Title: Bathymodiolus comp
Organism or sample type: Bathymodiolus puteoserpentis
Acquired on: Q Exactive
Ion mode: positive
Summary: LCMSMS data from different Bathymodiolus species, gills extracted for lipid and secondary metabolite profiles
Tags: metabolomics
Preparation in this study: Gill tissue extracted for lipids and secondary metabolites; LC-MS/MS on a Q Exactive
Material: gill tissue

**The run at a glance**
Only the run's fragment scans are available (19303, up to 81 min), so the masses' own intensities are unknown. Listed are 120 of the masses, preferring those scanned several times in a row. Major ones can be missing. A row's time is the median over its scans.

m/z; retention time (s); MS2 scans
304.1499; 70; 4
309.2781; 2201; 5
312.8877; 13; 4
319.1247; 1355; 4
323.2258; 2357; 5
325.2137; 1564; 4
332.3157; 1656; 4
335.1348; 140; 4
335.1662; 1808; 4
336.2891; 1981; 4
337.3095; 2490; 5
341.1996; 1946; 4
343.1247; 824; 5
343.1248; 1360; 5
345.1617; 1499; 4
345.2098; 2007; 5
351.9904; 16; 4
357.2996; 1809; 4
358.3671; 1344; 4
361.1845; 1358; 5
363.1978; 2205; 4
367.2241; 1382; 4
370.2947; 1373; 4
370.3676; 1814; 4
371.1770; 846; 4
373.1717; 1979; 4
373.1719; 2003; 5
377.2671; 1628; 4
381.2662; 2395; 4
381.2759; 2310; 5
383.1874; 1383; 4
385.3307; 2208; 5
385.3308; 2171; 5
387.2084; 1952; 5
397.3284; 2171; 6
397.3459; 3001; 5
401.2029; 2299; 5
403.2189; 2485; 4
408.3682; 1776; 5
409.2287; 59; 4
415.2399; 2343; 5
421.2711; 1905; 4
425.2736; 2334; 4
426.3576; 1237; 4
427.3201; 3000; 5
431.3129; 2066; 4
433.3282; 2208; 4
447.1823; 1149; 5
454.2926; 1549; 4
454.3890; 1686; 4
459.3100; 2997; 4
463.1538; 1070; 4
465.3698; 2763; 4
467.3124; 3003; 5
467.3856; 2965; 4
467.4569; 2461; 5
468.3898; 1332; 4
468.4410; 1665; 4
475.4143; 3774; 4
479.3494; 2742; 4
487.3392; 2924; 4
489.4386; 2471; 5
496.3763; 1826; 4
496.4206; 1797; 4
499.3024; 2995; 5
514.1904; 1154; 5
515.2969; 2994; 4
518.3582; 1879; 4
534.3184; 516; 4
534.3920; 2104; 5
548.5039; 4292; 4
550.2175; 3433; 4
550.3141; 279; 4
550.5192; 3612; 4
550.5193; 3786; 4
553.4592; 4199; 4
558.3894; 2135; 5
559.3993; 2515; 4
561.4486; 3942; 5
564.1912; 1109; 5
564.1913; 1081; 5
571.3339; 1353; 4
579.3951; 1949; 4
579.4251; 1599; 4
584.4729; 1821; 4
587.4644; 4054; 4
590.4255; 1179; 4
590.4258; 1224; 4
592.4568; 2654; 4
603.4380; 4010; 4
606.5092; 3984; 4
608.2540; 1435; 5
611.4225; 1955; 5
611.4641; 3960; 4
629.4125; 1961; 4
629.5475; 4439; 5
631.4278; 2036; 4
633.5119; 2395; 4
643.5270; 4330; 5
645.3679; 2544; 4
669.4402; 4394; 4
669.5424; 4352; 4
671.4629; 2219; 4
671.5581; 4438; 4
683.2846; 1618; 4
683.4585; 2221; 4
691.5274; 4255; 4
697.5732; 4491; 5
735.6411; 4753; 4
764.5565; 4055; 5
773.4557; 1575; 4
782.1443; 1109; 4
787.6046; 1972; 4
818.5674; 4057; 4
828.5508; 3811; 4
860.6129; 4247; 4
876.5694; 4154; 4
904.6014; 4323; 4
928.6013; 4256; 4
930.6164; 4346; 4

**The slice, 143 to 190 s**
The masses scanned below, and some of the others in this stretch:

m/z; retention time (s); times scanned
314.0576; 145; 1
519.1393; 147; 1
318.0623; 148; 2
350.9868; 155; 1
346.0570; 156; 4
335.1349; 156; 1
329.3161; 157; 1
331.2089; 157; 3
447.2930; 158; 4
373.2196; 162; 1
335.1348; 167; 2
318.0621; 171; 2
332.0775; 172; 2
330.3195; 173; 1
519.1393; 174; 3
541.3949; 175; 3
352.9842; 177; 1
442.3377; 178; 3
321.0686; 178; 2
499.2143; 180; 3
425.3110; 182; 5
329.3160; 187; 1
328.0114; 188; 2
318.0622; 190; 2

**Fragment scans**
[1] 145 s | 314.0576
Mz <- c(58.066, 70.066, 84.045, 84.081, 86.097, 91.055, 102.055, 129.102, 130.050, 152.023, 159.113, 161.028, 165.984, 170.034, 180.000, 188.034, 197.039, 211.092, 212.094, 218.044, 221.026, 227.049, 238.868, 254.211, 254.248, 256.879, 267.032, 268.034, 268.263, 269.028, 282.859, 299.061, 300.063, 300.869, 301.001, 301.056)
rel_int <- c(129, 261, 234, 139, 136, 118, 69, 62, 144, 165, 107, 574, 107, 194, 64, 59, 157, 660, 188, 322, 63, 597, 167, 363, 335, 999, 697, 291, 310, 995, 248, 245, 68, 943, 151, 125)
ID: Low-mass fragments fit 130.050 C5H8NO3+, 102.055 C4H8NO2+, 91.055 C7H7+, 86.097 C5H12N+, 84.081 C5H10N+, 84.045 C4H6NO+, 70.066 C4H8N+, 58.066 C3H8N+. Often a marker: 84.045 (glutamate or glutamine fragment), 70.066 (proline immonium); isomers are possible.

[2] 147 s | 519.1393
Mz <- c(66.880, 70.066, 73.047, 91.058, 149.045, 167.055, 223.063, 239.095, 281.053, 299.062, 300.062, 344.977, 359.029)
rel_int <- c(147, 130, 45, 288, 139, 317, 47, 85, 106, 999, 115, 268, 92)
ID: Low-mass fragments fit 149.045 C5H9O5+, 70.066 C4H8N+.

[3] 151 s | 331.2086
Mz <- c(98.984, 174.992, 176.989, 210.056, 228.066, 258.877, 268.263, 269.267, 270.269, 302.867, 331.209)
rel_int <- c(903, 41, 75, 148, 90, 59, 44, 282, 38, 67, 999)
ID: Likely formula C15H32O6 ([M+Na]+, ion C15H32NaO6+). This ion alone may not settle the call.

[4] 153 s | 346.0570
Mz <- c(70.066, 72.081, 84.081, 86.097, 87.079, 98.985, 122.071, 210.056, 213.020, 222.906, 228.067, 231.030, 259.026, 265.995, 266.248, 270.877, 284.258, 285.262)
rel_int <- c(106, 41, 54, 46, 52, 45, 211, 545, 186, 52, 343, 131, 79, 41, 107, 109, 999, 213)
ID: Low-mass fragments fit 122.071 C6H8N3+, 84.081 C5H10N+, 70.066 C4H8N+.

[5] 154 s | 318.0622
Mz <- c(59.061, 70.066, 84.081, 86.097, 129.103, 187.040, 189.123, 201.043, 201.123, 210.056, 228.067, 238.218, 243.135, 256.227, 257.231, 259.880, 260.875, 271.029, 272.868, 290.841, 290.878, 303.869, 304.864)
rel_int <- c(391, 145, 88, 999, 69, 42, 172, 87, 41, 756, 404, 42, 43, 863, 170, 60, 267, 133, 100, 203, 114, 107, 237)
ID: Low-mass fragments fit 86.097 C5H12N+, 84.081 C5H10N+, 70.066 C4H8N+. Often a marker: 86.097 (leucine or isoleucine immonium); isomers are possible.

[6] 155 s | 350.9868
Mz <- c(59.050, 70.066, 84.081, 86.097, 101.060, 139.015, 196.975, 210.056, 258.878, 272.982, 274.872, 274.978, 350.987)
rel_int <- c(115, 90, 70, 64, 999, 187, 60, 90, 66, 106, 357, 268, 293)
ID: Low-mass fragments fit 101.060 C5H9O2+, 86.097 C5H12N+, 84.081 C5H10N+, 70.066 C4H8N+.

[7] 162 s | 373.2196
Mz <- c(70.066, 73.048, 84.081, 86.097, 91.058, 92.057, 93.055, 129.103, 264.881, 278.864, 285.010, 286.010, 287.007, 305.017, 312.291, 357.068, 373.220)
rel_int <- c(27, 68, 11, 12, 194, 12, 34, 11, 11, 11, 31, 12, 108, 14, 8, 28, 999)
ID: Low-mass fragments fit 129.103 C6H13N2O+, 93.055 C3H9O3+, 86.097 C5H12N+, 84.081 C5H10N+, 70.066 C4H8N+.

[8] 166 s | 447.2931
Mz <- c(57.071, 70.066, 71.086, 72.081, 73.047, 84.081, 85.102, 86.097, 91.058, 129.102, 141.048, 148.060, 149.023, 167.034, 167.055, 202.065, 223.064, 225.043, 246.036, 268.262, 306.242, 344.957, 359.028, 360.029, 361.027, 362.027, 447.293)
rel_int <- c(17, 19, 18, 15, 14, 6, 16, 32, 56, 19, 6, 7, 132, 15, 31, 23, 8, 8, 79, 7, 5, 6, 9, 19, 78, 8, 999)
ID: Low-mass fragments fit 129.102 C6H13N2O+, 86.097 C5H12N+, 85.102 C6H13+, 72.081 C4H10N+, 71.086 C5H11+, 70.066 C4H8N+, 57.071 C4H9+. Often a marker: 86.097 (leucine or isoleucine immonium); isomers are possible.

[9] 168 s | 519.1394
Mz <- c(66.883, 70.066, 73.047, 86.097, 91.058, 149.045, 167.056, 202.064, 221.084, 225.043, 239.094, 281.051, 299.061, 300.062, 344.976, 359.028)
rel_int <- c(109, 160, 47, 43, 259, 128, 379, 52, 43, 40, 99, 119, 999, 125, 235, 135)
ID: Low-mass fragments fit 149.045 C5H9O5+, 70.066 C4H8N+. Often a marker: 70.066 (proline immonium); isomers are possible.

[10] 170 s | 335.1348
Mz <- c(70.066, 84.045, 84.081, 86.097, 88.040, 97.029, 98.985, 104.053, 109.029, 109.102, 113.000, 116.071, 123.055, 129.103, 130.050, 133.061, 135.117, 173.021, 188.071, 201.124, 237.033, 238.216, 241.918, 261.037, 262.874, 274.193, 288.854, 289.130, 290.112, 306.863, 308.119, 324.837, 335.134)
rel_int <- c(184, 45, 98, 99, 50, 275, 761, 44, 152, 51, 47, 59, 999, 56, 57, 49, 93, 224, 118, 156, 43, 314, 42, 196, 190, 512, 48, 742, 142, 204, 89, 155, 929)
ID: Neutral losses: CH2O2 to 289.130. Low-mass fragments fit 135.117 C10H15+, 130.050 C5H8NO3+, 129.103 C6H13N2O+, 123.055 C6H7N2O+, 116.071 C5H10NO2+, 109.102 C8H13+, 109.029 C6H5O2+, 97.029 C5H5O2+, 86.097 C5H12N+, 84.081 C5H10N+, 70.066 C4H8N+. Often a marker: 70.066 (proline immonium); isomers are possible.

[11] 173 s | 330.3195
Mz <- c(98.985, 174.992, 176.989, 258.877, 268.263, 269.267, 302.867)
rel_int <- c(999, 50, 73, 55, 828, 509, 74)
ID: Ion formula probably C19H41N2O2+. What was isolated is the M+1 isotope of that ion.

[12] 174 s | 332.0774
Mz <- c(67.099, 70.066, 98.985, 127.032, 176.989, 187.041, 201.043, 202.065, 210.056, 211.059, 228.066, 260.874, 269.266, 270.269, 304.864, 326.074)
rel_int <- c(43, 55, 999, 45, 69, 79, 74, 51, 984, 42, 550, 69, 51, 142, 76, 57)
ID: Low-mass fragments fit 70.066 C4H8N+. Candidate ion formulas, none certain: C11H19NNaO7S+ 0.29.

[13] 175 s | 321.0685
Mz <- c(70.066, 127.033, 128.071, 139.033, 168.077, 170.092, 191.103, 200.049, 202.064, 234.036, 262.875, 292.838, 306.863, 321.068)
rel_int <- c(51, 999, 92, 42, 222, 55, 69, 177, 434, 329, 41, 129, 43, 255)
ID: Likely formula C10H16N4O4S2 ([M+H]+, ion C10H17N4O4S2+). Likely class: Carboxylic acids and derivatives.
Structure candidates for C10H16N4O4S2 [M+H]+, most likely first:
  Cn1cnc(SSCC(N)C(=O)O)c1CC(N)C(=O)O (in silico) 0.21
  not listed 0.79
Peak formulas, by exact mass:
  m/z 70.066 C4H8N+
  m/z 127.033 C5H7N2S+
  m/z 128.071 C6H10NO2+
  m/z 139.033 C6H7N2S+
  m/z 168.077 C7H10N3O2+
  m/z 170.092 C7H12N3O2+
  m/z 191.103 C7H15N2O4+
  m/z 200.049 C7H10N3O2S+
  m/z 202.064 C7H12N3O2S+
  m/z 234.036 C7H12N3O2S2+ loss of C3H5NO2
  m/z 321.068 C10H17N4O4S2+ precursor

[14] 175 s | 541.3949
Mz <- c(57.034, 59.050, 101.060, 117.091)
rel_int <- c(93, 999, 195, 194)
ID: Likely PPG (9), CC(O)COC(C)COC(C)COC(C)COC(C)COC(C)COC(C)COC(C)COC(C)CO (C27H56O10, [M+H]+). Likely class: Organooxygen compounds.
Structure candidates for C27H56O10 [M+H]+, most likely first:
  PPG (9), CC(O)COC(C)COC(C)COC(C)COC(C)COC(C)COC(C)COC(C)COC(C)CO 0.70
  not listed 0.30
Peak formulas, by exact mass:
  m/z 57.034 C3H5O+
  m/z 59.050 C3H7O+
  m/z 101.060 C5H9O2+
  m/z 117.091 C6H13O2+

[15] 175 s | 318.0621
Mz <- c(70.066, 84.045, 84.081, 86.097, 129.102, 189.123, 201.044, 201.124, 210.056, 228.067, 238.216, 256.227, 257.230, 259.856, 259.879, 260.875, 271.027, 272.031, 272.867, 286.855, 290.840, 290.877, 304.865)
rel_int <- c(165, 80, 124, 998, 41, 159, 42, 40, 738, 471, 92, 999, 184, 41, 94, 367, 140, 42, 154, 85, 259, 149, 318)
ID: Low-mass fragments fit 86.097 C5H12N+, 84.081 C5H10N+, 84.045 C4H6NO+, 70.066 C4H8N+. Often a marker: 86.097 (leucine or isoleucine immonium), 70.066 (proline immonium); isomers are possible.

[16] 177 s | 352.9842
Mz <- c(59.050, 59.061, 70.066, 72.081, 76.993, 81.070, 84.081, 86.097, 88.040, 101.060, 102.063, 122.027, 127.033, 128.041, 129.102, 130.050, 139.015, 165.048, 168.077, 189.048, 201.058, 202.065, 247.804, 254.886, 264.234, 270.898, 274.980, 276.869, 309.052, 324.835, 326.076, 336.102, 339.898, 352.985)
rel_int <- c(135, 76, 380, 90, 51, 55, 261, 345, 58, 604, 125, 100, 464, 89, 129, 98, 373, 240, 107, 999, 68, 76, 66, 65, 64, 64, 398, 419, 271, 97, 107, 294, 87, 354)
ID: Low-mass fragments fit 130.050 C5H8NO3+, 129.102 C6H13N2O+, 101.060 C5H9O2+, 88.040 C3H6NO2+, 86.097 C5H12N+, 84.081 C5H10N+, 81.070 C6H9+, 72.081 C4H10N+, 70.066 C4H8N+. Often a marker: 86.097 (leucine or isoleucine immonium), 84.081 (lysine or pipecolate immonium), 70.066 (proline immonium); isomers are possible.

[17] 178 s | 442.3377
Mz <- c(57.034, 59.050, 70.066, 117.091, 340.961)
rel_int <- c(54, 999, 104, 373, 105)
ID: Likely PPG (7), CC(O)COC(C)COC(C)COC(C)COC(C)COC(C)COC(C)CO (C21H44O8, [M+NH4]+). Likely class: Organooxygen compounds.
Structure candidates for C21H44O8 [M+NH4]+, most likely first:
  PPG (7), CC(O)COC(C)COC(C)COC(C)COC(C)COC(C)COC(C)CO 0.74
  not listed 0.26
Peak formulas, by exact mass:
  m/z 57.034 C3H5O+
  m/z 59.050 C3H7O+
  m/z 117.091 C6H13O2+

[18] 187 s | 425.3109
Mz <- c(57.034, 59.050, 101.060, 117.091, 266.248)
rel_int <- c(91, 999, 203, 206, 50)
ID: Likely PPG (7), CC(O)COC(C)COC(C)COC(C)COC(C)COC(C)COC(C)CO (C21H44O8, [M+H]+). Likely class: Organooxygen compounds.
Structure candidates for C21H44O8 [M+H]+, most likely first:
  PPG (7), CC(O)COC(C)COC(C)COC(C)COC(C)COC(C)COC(C)CO 0.72
  not listed 0.28
Peak formulas, by exact mass:
  m/z 57.034 C3H5O+
  m/z 59.050 C3H7O+
  m/z 101.060 C5H9O2+
  m/z 117.091 C6H13O2+

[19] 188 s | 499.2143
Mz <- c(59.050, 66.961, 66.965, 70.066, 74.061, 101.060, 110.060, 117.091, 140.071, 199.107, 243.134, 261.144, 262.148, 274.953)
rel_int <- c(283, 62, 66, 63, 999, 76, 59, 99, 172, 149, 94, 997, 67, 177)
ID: Low-mass fragments fit 117.091 C6H13O2+, 110.060 C6H8NO+, 101.060 C5H9O2+, 74.061 C3H8NO+, 70.066 C4H8N+.

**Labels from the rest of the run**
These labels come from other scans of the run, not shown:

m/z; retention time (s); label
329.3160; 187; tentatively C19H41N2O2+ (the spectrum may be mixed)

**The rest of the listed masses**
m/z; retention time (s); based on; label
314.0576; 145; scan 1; not assigned
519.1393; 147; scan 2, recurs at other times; not assigned (perhaps background, or a peak's tail)
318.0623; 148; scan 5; not assigned
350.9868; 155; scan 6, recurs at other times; not assigned (perhaps background, or a peak's tail)
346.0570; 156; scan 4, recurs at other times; not assigned (perhaps background, or a peak's tail)
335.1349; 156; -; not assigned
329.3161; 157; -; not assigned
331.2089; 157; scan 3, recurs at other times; probably C15H32O6 [M+Na]+ (perhaps background, or a peak's tail)
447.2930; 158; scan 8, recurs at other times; not assigned (perhaps background, or a peak's tail)
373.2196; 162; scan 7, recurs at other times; not assigned (perhaps background, or a peak's tail)
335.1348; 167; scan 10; not assigned
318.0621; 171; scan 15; not assigned
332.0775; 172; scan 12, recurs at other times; not assigned (perhaps background, or a peak's tail)
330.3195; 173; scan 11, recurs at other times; perhaps an isotope peak of C19H41N2O2+ (perhaps background, or a peak's tail)
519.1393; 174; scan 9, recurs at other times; not assigned (perhaps background, or a peak's tail)
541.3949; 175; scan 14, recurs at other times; likely PPG (9), C27H56O10 [M+H]+, usually a lab contaminant (perhaps background, or a peak's tail)
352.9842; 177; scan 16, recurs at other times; not assigned (perhaps background, or a peak's tail)
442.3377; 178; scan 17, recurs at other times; likely PPG (7), C21H44O8 [M+NH4]+, usually a lab contaminant (perhaps background, or a peak's tail)
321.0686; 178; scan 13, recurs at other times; probably C10H16N4O4S2 [M+H]+ (perhaps background, or a peak's tail)
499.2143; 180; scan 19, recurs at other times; not assigned (perhaps background, or a peak's tail)
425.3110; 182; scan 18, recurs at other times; likely PPG (7), C21H44O8 [M+H]+, usually a lab contaminant (perhaps background, or a peak's tail)
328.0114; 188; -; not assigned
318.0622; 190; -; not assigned